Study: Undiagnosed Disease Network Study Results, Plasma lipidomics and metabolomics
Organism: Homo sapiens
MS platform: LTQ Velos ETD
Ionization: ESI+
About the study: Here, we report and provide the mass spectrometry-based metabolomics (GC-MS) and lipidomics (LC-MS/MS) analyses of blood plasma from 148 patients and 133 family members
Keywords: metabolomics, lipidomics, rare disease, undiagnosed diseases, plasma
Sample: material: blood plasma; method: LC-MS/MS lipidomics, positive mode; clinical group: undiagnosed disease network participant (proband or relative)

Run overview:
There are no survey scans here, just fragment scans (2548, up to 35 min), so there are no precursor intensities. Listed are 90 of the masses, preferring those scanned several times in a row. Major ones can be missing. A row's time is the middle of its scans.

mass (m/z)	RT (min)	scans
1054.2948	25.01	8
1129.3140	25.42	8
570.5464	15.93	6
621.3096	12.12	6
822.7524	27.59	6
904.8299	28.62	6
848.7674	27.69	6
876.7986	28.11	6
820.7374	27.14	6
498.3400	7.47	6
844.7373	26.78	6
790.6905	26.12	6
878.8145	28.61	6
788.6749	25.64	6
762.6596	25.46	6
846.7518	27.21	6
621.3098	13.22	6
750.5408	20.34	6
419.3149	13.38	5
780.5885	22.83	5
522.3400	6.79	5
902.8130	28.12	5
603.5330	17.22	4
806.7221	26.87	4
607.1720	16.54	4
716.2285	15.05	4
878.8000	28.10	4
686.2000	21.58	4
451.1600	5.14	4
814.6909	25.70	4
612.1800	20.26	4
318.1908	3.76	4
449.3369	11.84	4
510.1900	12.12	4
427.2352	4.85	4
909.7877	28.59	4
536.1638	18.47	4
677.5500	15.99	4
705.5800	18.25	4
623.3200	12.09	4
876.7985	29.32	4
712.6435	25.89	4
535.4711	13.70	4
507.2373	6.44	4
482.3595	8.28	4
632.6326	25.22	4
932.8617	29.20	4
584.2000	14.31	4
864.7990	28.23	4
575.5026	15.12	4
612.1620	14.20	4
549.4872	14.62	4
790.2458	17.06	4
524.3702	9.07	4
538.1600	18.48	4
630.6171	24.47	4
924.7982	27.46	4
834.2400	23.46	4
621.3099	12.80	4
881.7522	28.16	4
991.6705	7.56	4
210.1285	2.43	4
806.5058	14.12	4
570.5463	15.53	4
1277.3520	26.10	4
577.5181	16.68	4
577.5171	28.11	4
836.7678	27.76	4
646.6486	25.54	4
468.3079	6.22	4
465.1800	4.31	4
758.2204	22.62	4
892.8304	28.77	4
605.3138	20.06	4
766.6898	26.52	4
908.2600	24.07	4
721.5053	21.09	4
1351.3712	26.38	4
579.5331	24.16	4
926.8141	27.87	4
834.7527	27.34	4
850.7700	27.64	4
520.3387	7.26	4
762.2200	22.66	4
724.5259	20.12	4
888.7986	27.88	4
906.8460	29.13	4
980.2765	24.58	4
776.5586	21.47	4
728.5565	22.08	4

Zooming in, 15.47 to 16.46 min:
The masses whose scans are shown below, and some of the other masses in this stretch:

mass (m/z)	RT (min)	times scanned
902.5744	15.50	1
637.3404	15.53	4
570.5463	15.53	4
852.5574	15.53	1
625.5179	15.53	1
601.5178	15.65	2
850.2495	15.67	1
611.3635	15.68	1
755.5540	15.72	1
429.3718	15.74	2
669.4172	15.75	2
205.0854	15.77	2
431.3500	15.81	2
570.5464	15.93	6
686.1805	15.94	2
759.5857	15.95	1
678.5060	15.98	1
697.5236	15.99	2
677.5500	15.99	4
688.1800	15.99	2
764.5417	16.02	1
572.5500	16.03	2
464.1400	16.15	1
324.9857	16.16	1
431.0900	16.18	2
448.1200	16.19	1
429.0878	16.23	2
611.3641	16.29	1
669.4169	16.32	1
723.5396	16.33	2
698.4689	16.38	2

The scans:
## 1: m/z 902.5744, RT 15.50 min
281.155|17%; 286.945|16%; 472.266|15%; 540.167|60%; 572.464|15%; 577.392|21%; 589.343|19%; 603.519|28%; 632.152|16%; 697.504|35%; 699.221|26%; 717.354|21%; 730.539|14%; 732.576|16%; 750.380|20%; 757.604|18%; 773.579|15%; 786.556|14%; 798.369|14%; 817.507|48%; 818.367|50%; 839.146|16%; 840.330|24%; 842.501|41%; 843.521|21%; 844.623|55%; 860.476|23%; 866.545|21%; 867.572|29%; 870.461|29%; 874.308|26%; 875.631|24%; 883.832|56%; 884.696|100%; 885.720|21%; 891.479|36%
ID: The ion is C47H85NO13P+. Another ion of the same compound would help confirm this.

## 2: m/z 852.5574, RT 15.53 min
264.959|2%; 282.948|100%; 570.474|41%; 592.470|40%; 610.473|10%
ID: Ion formula probably C43H83NO13P+. Another ion of the same compound would help confirm this.
Peaks: 282.948 = C6H4O11P+ | 570.474 = C33H64NO6+ | 592.470 = C32H67NO6P+

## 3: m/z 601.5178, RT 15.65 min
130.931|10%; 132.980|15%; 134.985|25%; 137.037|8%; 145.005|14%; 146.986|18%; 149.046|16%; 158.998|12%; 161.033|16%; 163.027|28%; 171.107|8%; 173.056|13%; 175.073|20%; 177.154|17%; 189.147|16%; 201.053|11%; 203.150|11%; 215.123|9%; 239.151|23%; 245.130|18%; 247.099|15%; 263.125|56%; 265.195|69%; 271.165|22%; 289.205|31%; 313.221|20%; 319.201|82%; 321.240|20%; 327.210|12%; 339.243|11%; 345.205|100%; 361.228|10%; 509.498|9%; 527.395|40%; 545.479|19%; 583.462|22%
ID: Ion formula probably C39H69O4+. A better scan would help confirm this. Much of the strong signal is not assigned to this ion.

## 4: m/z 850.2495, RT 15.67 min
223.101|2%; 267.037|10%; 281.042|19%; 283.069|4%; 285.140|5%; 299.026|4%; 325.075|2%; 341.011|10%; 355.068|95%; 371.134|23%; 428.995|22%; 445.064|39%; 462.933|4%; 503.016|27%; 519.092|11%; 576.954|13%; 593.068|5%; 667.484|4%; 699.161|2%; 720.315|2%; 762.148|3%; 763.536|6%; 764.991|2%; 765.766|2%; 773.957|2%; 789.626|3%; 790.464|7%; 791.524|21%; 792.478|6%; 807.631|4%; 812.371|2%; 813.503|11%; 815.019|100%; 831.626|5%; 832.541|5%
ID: Likely siloxane background ion. A better scan would help confirm this.

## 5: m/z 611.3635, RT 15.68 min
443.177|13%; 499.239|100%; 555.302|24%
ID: Ion formula probably C40H52O3P+.
Peaks: 443.177 = C28H28O3P+ | 499.239 = C32H36O3P+ | 555.302 = C36H44O3P+
Chance of each structure for C40H51O3P [M+H]+: CC(C)(C)c1ccc(OP(Oc2ccc(-c3ccccc3)cc2)Oc2ccc(C(C)(C)C)cc2C(C)(C)C)c(C(C)(C)C)c1 (in silico) 10% | not listed 90%

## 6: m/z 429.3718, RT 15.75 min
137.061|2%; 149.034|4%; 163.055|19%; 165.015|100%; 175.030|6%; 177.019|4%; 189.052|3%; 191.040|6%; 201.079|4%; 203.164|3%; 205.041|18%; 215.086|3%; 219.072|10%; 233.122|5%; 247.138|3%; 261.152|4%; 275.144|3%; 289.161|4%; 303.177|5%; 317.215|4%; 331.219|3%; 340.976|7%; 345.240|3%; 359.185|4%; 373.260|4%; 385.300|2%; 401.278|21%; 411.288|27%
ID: The ion is C29H49O2+. A better scan would help confirm this. Much of the strong signal is not assigned to this ion.

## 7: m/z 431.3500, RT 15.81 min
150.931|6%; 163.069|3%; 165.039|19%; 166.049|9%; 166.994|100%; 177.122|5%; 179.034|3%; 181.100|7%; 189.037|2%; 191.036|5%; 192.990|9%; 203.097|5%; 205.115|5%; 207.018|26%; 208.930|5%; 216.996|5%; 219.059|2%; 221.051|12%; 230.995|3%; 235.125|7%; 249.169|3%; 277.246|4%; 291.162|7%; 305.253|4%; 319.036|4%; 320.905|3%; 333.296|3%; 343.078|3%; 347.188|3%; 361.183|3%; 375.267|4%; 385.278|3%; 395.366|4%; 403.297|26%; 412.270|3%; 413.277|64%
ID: The ion is C28H47O3+. A better scan would help confirm this. Much of the strong signal is not assigned to this ion.

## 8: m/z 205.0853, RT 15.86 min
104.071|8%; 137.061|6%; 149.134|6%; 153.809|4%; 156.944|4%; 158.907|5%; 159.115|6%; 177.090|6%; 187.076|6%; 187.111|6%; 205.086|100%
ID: Ion formula probably C12H13O3+.

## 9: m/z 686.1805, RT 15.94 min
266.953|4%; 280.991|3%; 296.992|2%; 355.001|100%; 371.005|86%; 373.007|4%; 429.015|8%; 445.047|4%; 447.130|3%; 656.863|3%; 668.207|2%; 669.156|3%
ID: Likely siloxane background ion. A better scan would help confirm this.

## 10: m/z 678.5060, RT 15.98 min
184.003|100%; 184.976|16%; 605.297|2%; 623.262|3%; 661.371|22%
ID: The ion is C36H73NO8P+. A better scan would help confirm this.

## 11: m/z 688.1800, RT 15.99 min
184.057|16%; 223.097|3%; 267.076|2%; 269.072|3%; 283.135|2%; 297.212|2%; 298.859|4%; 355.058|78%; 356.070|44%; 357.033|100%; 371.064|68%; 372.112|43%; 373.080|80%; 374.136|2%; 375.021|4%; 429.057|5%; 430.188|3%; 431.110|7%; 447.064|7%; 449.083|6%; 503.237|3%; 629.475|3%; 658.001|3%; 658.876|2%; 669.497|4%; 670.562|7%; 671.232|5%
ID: Likely siloxane background ion. A better scan would help confirm this.

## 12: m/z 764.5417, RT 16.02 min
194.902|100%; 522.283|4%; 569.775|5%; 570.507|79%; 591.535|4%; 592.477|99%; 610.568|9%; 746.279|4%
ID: Ion formula probably C40H79NO10P+. A better scan would help confirm this.

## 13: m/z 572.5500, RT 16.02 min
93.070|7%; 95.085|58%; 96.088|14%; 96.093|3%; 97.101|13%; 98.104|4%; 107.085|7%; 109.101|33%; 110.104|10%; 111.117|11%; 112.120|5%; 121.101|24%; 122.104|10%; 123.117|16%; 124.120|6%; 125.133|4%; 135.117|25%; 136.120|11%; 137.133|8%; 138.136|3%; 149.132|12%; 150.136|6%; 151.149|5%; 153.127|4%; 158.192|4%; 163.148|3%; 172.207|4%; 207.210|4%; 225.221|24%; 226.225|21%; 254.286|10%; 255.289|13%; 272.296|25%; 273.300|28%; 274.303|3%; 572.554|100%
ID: Low-mass fragments fit 163.148 C12H19+, 153.127 C10H17O+, 151.149 C11H19+, 149.132 C11H17+, 137.133 C10H17+, 135.117 C10H15+, 125.133 C9H17+, 123.117 C9H15+, 121.101 C9H13+, 111.117 C8H15+, 109.101 C8H13+, 107.085 C8H11+, 97.101 C7H13+, 95.085 C7H11+, 93.070 C7H9+.

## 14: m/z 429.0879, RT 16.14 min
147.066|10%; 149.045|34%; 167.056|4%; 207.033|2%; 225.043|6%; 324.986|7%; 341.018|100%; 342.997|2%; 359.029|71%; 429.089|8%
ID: Likely siloxane background ion.

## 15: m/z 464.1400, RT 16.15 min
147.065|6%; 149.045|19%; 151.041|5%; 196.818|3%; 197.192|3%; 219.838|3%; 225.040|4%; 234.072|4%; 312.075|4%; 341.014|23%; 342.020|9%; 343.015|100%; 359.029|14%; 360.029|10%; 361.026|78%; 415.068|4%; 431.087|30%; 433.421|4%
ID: Low-mass fragments fit 149.045 C5H9O5+, 147.065 C6H11O4+.

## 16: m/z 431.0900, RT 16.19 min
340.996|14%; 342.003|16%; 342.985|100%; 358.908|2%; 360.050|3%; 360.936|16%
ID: Likely inorganic or metal-containing ion.

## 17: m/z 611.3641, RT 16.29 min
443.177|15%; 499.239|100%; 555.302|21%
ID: Ion formula probably C40H52O3P+.
Peaks: 443.177 = C28H28O3P+ | 499.239 = C32H36O3P+ | 555.302 = C36H44O3P+
Chance of each structure for C40H51O3P [M+H]+: CC(C)(C)c1ccc(OP(Oc2ccc(-c3ccccc3)cc2)Oc2ccc(C(C)(C)C)cc2C(C)(C)C)c(C(C)(C)C)c1 (in silico) 10% | not listed 90%

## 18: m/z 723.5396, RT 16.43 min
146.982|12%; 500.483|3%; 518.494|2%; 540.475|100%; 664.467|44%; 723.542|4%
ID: A weak lead: SM 34:2;O2, C39H77N2O6P, [M+Na]+.
Peaks: 146.982 = C2H5NaO4P+ | 540.475 = C34H63NNaO2+ | 664.467 = C36H68NNaO6P+ | 723.542 = C39H77N2NaO6P+ precursor

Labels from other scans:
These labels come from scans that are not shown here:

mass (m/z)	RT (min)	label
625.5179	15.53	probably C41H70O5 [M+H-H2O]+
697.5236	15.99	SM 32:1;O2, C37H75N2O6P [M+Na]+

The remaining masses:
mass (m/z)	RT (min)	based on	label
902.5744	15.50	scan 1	probably C47H85NO13P+
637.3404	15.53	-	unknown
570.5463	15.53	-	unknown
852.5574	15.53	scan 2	tentatively C43H83NO13P+
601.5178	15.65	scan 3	tentatively C39H69O4+ (the spectrum may be mixed)
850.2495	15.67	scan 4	probably a siloxane background ion
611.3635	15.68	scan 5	tentatively C40H52O3P+
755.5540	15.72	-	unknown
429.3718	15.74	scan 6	probably C29H49O2+ (the spectrum may be mixed)
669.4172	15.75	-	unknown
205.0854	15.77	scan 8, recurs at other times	tentatively C12H13O3+ (perhaps background, or a peak's tail)
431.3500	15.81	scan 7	probably C28H47O3+ (the spectrum may be mixed)
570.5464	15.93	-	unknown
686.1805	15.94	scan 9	probably a siloxane background ion
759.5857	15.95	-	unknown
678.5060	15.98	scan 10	probably C36H73NO8P+
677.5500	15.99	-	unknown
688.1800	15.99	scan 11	probably a siloxane background ion
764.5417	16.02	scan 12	tentatively C40H79NO10P+
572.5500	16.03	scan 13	unknown
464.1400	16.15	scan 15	unknown
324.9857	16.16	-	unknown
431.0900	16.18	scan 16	probably an inorganic or metal-containing ion
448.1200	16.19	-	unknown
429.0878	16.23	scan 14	probably a siloxane background ion
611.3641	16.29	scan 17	tentatively C40H52O3P+
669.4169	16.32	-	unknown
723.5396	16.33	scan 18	tentatively SM 34:2;O2, C39H77N2O6P [M+Na]+
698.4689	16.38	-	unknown